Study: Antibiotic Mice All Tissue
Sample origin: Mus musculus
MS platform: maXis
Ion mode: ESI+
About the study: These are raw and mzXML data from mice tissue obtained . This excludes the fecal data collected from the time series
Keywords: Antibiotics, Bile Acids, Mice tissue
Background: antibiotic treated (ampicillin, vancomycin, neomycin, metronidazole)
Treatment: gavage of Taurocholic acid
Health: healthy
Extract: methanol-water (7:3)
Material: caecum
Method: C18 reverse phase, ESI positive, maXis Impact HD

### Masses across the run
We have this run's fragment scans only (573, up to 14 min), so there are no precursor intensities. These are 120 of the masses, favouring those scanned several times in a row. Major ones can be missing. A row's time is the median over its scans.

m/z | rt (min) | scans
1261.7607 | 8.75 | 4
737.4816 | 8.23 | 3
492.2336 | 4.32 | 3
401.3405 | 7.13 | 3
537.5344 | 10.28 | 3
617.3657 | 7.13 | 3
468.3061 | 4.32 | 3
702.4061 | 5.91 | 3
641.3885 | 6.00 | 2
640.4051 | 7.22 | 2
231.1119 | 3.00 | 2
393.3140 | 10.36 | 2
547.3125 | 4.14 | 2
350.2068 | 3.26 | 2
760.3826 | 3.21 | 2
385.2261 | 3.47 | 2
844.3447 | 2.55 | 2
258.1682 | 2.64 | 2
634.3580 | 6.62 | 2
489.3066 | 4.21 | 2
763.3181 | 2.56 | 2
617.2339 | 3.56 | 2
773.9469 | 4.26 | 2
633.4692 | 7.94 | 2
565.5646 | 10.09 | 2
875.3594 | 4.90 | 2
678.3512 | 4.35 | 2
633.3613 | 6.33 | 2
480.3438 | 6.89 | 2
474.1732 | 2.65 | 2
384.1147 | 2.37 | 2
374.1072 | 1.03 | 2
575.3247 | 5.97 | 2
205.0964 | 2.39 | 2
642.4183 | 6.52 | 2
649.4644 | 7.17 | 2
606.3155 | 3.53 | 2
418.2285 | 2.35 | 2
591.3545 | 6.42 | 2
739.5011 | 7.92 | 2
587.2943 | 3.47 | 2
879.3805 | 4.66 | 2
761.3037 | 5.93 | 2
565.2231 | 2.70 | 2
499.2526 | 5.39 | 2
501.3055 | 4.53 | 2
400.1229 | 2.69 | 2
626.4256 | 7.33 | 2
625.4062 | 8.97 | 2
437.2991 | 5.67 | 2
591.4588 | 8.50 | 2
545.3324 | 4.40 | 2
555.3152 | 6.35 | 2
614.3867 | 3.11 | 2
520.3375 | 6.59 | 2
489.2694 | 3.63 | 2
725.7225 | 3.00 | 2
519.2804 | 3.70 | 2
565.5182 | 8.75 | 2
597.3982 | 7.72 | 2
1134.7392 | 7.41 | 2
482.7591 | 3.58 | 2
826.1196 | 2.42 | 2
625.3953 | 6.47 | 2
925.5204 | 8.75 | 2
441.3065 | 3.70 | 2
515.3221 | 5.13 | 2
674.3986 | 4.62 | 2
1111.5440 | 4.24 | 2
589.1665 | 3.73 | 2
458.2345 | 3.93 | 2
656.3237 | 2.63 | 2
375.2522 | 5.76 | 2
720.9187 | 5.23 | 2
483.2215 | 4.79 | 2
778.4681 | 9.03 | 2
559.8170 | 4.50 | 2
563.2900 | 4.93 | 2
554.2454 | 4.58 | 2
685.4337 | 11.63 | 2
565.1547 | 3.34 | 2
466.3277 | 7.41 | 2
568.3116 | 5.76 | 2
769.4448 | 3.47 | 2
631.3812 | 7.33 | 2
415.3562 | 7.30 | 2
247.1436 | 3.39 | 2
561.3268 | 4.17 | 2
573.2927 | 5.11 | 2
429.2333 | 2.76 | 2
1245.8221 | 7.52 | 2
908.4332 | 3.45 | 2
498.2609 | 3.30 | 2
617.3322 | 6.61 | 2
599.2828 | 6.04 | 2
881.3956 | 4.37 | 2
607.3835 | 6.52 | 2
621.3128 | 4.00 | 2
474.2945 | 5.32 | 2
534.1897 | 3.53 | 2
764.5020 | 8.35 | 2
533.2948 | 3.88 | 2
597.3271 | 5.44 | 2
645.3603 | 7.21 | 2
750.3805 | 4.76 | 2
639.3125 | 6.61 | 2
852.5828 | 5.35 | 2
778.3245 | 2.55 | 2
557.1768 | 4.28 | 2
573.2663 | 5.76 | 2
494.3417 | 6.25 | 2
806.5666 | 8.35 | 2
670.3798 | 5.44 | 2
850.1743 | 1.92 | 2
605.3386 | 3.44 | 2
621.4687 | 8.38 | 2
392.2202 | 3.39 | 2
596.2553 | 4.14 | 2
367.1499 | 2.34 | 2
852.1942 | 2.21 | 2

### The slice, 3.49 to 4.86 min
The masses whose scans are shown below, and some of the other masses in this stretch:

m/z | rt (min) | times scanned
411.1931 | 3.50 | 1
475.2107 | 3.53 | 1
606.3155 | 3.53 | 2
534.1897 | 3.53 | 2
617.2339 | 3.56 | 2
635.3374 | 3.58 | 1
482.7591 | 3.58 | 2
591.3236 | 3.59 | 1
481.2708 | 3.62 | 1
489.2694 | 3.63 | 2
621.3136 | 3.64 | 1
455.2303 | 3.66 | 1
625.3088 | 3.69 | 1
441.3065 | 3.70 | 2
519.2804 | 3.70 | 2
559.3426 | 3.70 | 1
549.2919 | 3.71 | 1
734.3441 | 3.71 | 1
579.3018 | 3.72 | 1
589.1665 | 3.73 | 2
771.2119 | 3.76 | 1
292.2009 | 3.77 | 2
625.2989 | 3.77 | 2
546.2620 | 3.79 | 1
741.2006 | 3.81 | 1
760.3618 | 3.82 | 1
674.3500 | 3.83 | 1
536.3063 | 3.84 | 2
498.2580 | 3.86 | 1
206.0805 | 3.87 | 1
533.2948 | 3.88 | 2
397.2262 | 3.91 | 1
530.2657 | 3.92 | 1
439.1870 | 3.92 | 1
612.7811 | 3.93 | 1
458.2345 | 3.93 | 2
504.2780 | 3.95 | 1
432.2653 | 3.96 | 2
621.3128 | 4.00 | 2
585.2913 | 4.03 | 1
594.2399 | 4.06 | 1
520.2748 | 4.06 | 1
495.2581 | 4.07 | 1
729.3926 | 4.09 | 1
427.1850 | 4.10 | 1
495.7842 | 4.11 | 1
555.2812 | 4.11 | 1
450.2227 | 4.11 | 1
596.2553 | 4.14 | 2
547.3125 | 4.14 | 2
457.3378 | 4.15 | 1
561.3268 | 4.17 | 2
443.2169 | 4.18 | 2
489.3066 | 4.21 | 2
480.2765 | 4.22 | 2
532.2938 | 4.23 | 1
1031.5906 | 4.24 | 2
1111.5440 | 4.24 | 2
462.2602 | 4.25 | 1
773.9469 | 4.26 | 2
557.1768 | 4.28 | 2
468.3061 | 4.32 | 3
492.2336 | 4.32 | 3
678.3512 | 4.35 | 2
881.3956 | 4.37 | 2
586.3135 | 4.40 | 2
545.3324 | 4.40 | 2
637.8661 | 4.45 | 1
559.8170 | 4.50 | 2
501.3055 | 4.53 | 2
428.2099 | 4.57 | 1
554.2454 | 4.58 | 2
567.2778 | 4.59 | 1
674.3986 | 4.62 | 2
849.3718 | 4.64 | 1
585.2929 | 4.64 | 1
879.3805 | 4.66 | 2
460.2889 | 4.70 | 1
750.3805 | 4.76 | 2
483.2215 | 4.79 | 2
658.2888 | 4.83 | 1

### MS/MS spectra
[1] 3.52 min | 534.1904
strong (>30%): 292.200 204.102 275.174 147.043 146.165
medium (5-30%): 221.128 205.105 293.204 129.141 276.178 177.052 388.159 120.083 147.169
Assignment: Ion C25H32N3O8S+, likely [M+H]+ of C25H31N3O8S; structure open. Likely class: Organic sulfuric acids and derivatives.
Peaks: 388.159 C21H26NO4S+ (C4H6N2O4 lost) | 221.128 C12H17N2O2+ | 204.102 C12H14NO2+ | 147.043 C9H7O2+ | 146.165 C7H20N3+
Ranked candidates for C25H31N3O8S [M+H]+: O=C(C=Cc1ccc(O)cc1)NCCCCNCCCNC(=O)C=Cc1ccc(O)c(OS(=O)(=O)O)c1 (in silico), p=0.12 | O=C(C=Cc1ccc(O)cc1)NCCCCNCCCNC(=O)C=Cc1ccc(OS(=O)(=O)O)c(O)c1 (in silico), p=0.05 | other, p=0.83

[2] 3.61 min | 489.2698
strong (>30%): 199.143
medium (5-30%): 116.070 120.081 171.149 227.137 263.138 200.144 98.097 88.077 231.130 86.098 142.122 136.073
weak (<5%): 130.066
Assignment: Tentative composition C25H37N4O6+.

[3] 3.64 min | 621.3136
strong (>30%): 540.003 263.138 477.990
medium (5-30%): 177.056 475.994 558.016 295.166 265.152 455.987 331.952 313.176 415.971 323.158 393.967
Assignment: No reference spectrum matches. Formula: undetermined.

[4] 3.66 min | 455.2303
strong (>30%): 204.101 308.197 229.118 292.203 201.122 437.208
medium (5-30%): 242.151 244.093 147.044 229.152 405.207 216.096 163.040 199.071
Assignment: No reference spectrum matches. Formula: undetermined.

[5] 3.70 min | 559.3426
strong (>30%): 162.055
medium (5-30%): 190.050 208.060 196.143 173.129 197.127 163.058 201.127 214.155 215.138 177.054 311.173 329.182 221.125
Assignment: Ion C25H47N6O8+, likely [M+H]+ of C25H46N6O8; structure open. A better scan would help confirm this.
Peaks: 329.182 C14H25N4O5+ | 221.125 C7H17N4O4+ | 214.155 C10H20N3O2+ | 201.127 C14H17O+ | 197.127 C8H15N5O+• | 196.143 C8H16N6+• | 190.050 C10H8NO3+ | 177.054 C10H9O3+ | 173.129 C8H17N2O2+ | 162.055 C9H8NO2+

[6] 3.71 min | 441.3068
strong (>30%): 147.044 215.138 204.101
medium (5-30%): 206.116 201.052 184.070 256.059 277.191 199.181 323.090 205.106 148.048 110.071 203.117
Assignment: Ion C22H41N4O5+, likely [M+H]+ of C22H40N4O5; structure open. A better scan would help confirm this.
Peaks: 277.191 C16H25N2O2+ (C6H16N2O3 lost) | 201.052 C10H7N3O2+• | 199.181 C11H23N2O+ | 147.044 C9H7O2+ | 110.071 C5H8N3+

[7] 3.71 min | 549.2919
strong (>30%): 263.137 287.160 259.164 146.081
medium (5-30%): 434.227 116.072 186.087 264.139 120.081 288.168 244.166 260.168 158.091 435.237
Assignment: Ion C27H41N4O8+, likely [M+H]+ of C27H40N4O8; structure open.
Peaks: 434.227 C22H32N3O6+ (C5H9NO2 lost) | 287.160 C13H23N2O5+ | 244.166 C11H22N3O3+ | 186.087 C7H12N3O3+ | 146.081 C6H12NO3+ | 120.081 C8H10N+

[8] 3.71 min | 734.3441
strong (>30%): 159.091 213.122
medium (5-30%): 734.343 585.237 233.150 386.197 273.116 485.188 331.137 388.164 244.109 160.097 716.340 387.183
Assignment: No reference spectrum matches. Formula: undetermined.

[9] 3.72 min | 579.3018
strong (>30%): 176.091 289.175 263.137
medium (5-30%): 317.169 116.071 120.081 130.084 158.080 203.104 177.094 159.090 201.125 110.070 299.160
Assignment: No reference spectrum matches. Formula: undetermined. Small ions: 120.081 C8H10N+, 116.071 C5H10NO2+. Possible markers: 120.081 (phenylalanine immonium).

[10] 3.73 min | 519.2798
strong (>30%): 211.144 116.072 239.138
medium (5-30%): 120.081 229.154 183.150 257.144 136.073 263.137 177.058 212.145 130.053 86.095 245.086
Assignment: Ion C26H39N4O7+, likely [M+H]+ of C26H38N4O7; structure open. Likely class: Carboxylic acids and derivatives.
Peaks: 239.138 C12H19N2O3+ | 229.154 C11H21N2O3+ | 211.144 C11H19N2O2+ | 183.150 C10H19N2O+ | 177.058 C13H7N+• | 120.081 C8H10N+ | 116.072 C5H10NO2+

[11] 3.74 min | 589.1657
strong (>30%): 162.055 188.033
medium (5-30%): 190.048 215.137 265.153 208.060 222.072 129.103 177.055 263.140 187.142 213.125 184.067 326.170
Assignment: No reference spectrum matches. Formula: undetermined. Small ions: 129.103 C6H13N2O+.

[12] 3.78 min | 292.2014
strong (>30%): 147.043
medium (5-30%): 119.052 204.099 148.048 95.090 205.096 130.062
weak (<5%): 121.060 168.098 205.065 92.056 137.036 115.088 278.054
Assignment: Tentative composition C16H26N3O2+. May be an in-source fragment.
Peaks: 147.043 C7H5N3O+•

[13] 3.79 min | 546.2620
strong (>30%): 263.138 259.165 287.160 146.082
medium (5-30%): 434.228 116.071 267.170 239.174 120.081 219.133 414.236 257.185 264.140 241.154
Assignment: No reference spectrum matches. Formula: undetermined. Small ions: 146.082 C6H12NO3+, 120.081 C8H10N+, 116.071 C5H10NO2+.

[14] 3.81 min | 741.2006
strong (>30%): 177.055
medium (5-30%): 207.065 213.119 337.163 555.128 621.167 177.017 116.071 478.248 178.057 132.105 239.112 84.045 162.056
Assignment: Ion C36H37O17+, likely [M+H]+ of C36H36O17; structure open. A better scan would help confirm this.
Peaks: 337.163 C18H25O6+ | 239.112 C9H19O7+ | 207.065 C11H11O4+ | 177.055 C10H9O3+ | 177.017 C9H5O4+

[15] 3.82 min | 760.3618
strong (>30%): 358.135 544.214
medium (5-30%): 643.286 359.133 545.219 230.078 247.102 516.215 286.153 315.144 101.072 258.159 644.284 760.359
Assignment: Ion C34H50N9O11+, likely [M+H]+ of C34H49N9O11; structure open. Likely class: Polypeptides.
Peaks: 760.359 C34H50N9O11+ (precursor) | 544.214 C24H30N7O8+ | 516.215 C18H30N9O9+ | 286.153 C12H16N9+ | 101.072 C4H9N2O+
Ranked candidates for C34H49N9O11 [M+H]+: CC(C)C(NC(=O)C(NC(=O)C(Cc1c[nH]c2ccccc12)NC(=O)C(CCC(N)=O)NC(=O)C(CC(=O)O)NC(=O)C(N)CC(N)=O)C(C)C)C(=O)O (in silico), p=0.20 | other, p=0.80

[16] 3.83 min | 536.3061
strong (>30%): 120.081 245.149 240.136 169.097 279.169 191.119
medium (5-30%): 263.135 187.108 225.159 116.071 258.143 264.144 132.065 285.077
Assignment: Tentative composition C26H42N5O7+.
Peaks: 264.144 C11H22NO6+ | 263.135 C9H19N4O5+ | 240.136 C13H20O4+• | 225.159 C12H21N2O2+ | 191.119 C11H15N2O+ | 187.108 C8H15N2O3+ | 169.097 C8H13N2O2+ | 120.081 C8H10N+ | 116.071 C5H10NO2+

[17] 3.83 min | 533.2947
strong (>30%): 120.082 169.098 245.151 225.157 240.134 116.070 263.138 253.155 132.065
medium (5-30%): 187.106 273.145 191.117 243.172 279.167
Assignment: Tentative composition C27H41N4O7+.
Peaks: 279.167 C10H23N4O5+ | 273.145 C12H21N2O5+ | 263.138 C14H19N2O3+ | 253.155 C13H21N2O3+ | 245.151 C11H21N2O4+ | 243.172 C12H23N2O3+ | 240.134 C11H18N3O3+ | 225.157 C7H21N4O4+ | 191.117 C11H15N2O+ | 169.098 C8H13N2O2+ | 132.065 C5H10NO3+ | 120.082 C8H10N+ | 116.070 C5H10NO2+

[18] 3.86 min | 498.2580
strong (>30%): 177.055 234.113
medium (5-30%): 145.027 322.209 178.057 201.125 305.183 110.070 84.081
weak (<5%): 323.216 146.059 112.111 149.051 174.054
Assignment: Ion C27H36N3O6+, likely [M+H]+ of C27H35N3O6; structure open.
Peaks: 234.113 C13H16NO3+ | 177.055 C10H9O3+ | 84.081 C5H10N+
Ranked candidates for C27H35N3O6 [M+H]+: Di-feruloyl-spermidine, COc1cc(C=CC(=O)NCCCCNCCCNC(=O)C=Cc2ccc(O)c(OC)c2)ccc1O, p=0.12 | COc1cc(C=CC(=O)NCCCN(CCCCN)C(=O)C=Cc2ccc(O)c(OC)c2)ccc1O, p=0.08 | other, p=0.80

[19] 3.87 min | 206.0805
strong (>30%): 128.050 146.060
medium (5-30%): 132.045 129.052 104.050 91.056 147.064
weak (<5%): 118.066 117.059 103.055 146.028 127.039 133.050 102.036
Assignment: [M+H]+ of C11H11NO3; best candidate, uncertain: Methyl oxindole-3-acetate, COC(=O)CC1C(=O)Nc2ccccc21. Likely class: Indoles and derivatives.
Peaks: 146.060 C9H8NO+ (C2H4O2 lost) | 132.045 C8H6NO+ (C3H6O2 lost) | 128.050 C9H6N+ (C2H6O3 lost) | 118.066 C8H8N+ (C3H4O3 lost) | 104.050 C7H6N+ (C4H6O3 lost)
Ranked candidates for C11H11NO3 [M+H]+: Methyl oxindole-3-acetate, COC(=O)CC1C(=O)Nc2ccccc21, p=0.68 | 2-(4-oxo-2,3-dihydro-1H-quinolin-2-yl)acetic acid, O=C(O)CC1CC(=O)c2ccccc2N1, p=0.04 | other, p=0.28

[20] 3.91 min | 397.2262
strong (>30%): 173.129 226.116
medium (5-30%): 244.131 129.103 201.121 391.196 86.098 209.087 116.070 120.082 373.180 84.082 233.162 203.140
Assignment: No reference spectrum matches. Formula: undetermined. Small ions: 173.129 C8H17N2O2+, 129.103 C6H13N2O+, 116.070 C5H10NO2+.

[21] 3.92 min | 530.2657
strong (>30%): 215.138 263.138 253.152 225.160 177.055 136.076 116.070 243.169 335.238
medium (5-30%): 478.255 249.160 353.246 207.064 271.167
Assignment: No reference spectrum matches. Formula: undetermined. Small ions: 136.076 C8H10NO+, 116.070 C5H10NO2+. Possible markers: 136.076 (tyrosine immonium).

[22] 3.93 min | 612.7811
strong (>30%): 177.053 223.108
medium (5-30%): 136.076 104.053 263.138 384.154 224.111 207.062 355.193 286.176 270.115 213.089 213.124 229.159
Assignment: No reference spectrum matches. Formula: undetermined.

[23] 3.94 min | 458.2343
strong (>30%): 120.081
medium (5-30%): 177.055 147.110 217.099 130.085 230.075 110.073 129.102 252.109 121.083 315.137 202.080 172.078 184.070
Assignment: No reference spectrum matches. Formula: undetermined. Small ions: 129.102 C6H13N2O+, 120.081 C8H10N+. Possible markers: 120.081 (phenylalanine immonium).

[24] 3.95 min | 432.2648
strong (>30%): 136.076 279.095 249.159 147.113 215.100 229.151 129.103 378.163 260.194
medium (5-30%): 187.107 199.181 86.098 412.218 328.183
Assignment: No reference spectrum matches. Formula: undetermined. Small ions: 129.103 C6H13N2O+.

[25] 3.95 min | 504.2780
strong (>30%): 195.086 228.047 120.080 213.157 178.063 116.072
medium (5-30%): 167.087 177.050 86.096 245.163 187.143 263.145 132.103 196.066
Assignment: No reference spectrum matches. Formula: undetermined. Small ions: 86.096 C5H12N+. Possible markers: 86.096 (leucine or isoleucine immonium).

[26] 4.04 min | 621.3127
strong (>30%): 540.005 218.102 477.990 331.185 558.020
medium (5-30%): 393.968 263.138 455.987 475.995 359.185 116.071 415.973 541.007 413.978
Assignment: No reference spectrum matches. Formula: undetermined. Small ions: 116.071 C5H10NO2+.

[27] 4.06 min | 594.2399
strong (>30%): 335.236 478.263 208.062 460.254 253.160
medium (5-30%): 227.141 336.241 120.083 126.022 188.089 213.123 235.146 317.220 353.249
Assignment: Ion formula C26H44NO10S2+; adduct and structure open. Likely class: Steroids and steroid derivatives.
Peaks: 478.263 C22H40NO10+ (C4H4S2 lost) | 353.249 C24H33O2+ | 335.236 C24H31O+ | 253.160 C18H21O+ | 126.022 C2H8NO3S+
Ranked candidates for C26H43NO10S2 [M+H]+: Taurocholenate sulfate, CC(C=CC(=O)NCCS(=O)(=O)O)C1CCC2C3C(O)CC4CC(OS(=O)(=O)O)CCC4(C)C3CC(O)C12C, p=0.06 | CC(CCC(=O)NCCS(=O)(=O)O)C1CCC2C3C(O)C=C4CC(OS(=O)(=O)O)CCC4(C)C3CC(O)C12C, p=0.06 | other, p=0.88

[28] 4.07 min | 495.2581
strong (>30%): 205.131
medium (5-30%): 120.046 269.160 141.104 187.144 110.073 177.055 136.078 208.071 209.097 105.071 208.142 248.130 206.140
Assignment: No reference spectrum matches. Formula: undetermined.

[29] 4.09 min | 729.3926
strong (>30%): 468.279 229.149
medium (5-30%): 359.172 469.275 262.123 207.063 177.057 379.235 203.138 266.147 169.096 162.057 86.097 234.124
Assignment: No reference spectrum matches. Formula: undetermined. Small ions: 86.097 C5H12N+.

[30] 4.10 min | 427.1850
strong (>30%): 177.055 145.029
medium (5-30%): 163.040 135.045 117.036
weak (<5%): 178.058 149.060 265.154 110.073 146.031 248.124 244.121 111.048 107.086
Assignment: Ion C23H27N2O6+, likely [M+H]+ of C23H26N2O6; structure open.
Peaks: 177.055 C10H9O3+ | 163.040 C9H7O3+ | 145.029 C9H5O2+
Ranked candidates for C23H26N2O6 [M+H]+: COc1cc(C=CC(=O)NCCCCNC(=O)C=Cc2ccc(O)c(O)c2)ccc1O (in silico), p=0.20 | other, p=0.80

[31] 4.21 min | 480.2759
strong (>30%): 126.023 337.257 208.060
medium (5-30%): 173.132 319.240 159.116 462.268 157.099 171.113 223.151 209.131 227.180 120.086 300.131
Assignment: Ion formula C26H42NO5S+; adduct and structure open. Likely class: Steroids and steroid derivatives.
Peaks: 462.268 C26H40NO4S+ (H2O lost) | 337.257 C21H37OS+ (C5H5NO4 lost) | 227.180 C17H23+ | 223.151 C14H23S+ | 208.060 C10H10NO4+ | 173.132 C13H17+ | 126.023 C2H8NO3S+

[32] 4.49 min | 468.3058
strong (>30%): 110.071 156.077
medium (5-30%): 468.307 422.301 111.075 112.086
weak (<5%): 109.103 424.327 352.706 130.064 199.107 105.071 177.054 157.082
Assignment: Ion C24H42N3O6+, likely [M+H]+ of C24H41N3O6; structure open. Likely class: Carboxylic acids and derivatives.
Peaks: 468.307 C24H42N3O6+ (precursor) | 422.301 C23H40N3O4+ (CH2O2 lost) | 156.077 C6H10N3O2+ | 110.071 C5H8N3+

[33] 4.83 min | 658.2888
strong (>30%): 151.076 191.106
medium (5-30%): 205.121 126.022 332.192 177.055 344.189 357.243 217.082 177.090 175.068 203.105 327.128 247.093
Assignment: Formula C33H36FN9O5 ([M+H]+), rings plus double bonds: 20. No structure assigned.
Peaks: 332.192 C13H26N5O5+ | 205.121 C6H14FN6O+ | 203.105 C6H12FN6O+ | 177.055 C10H9O3+

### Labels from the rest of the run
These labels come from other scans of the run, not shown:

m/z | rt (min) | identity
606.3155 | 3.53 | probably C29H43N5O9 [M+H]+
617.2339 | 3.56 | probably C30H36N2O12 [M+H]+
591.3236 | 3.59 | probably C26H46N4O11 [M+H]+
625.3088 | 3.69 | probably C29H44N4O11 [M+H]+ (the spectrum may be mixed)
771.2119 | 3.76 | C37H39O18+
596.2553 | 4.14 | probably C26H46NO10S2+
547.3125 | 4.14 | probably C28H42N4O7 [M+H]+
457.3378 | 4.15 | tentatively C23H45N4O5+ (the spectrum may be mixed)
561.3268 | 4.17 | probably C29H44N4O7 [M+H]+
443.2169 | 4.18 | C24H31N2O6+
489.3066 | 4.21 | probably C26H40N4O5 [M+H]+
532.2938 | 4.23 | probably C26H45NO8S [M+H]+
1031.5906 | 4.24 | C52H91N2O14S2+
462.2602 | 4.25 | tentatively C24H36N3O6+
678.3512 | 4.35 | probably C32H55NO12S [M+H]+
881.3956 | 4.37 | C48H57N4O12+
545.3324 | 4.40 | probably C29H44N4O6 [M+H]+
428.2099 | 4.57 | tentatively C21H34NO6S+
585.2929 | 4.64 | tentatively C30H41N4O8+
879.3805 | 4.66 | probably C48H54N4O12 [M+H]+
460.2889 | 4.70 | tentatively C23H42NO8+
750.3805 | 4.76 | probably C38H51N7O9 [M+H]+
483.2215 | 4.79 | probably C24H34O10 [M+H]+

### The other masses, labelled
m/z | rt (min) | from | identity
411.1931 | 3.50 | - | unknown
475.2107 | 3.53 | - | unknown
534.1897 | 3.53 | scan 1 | probably C25H31N3O8S [M+H]+
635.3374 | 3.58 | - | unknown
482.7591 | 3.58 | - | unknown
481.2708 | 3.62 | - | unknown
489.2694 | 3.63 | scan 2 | tentatively C25H37N4O6+
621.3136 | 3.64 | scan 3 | unknown
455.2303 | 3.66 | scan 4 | unknown
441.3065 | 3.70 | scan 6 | probably C22H40N4O5 [M+H]+
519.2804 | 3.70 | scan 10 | probably C26H38N4O7 [M+H]+
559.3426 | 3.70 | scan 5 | probably C25H46N6O8 [M+H]+
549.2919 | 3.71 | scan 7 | probably C27H40N4O8 [M+H]+
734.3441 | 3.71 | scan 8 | unknown
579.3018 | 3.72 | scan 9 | unknown
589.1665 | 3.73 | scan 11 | unknown
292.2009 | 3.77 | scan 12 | tentatively C16H26N3O2+
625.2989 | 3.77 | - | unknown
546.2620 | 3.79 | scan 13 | unknown
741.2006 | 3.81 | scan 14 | probably C36H36O17 [M+H]+
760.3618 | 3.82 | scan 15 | probably C34H49N9O11 [M+H]+
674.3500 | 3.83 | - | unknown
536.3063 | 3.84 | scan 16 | tentatively C26H42N5O7+
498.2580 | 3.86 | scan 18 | probably C27H35N3O6 [M+H]+
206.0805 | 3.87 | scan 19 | tentatively Methyl oxindole-3-acetate, C11H11NO3 [M+H]+
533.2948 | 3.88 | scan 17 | tentatively C27H41N4O7+
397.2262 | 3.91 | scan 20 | unknown
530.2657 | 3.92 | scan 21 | unknown
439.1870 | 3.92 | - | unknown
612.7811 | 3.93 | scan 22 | unknown
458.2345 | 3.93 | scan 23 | unknown
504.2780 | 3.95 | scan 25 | unknown
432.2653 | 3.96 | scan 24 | unknown
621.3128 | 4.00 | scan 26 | unknown
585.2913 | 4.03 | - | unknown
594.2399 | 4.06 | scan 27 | C26H44NO10S2+
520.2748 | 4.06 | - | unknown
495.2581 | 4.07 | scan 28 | unknown
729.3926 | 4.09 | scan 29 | unknown
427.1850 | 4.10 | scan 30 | probably C23H26N2O6 [M+H]+
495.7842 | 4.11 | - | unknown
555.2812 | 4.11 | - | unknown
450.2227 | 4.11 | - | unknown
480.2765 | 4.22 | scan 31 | C26H42NO5S+
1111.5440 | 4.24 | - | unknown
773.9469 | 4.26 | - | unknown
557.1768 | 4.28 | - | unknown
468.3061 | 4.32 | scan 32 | probably C24H41N3O6 [M+H]+
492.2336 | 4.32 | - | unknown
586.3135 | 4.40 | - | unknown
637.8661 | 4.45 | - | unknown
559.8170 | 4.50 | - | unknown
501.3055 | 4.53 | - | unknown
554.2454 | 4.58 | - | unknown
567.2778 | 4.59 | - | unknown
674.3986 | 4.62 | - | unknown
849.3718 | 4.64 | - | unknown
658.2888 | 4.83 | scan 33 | probably C33H36FN9O5 [M+H]+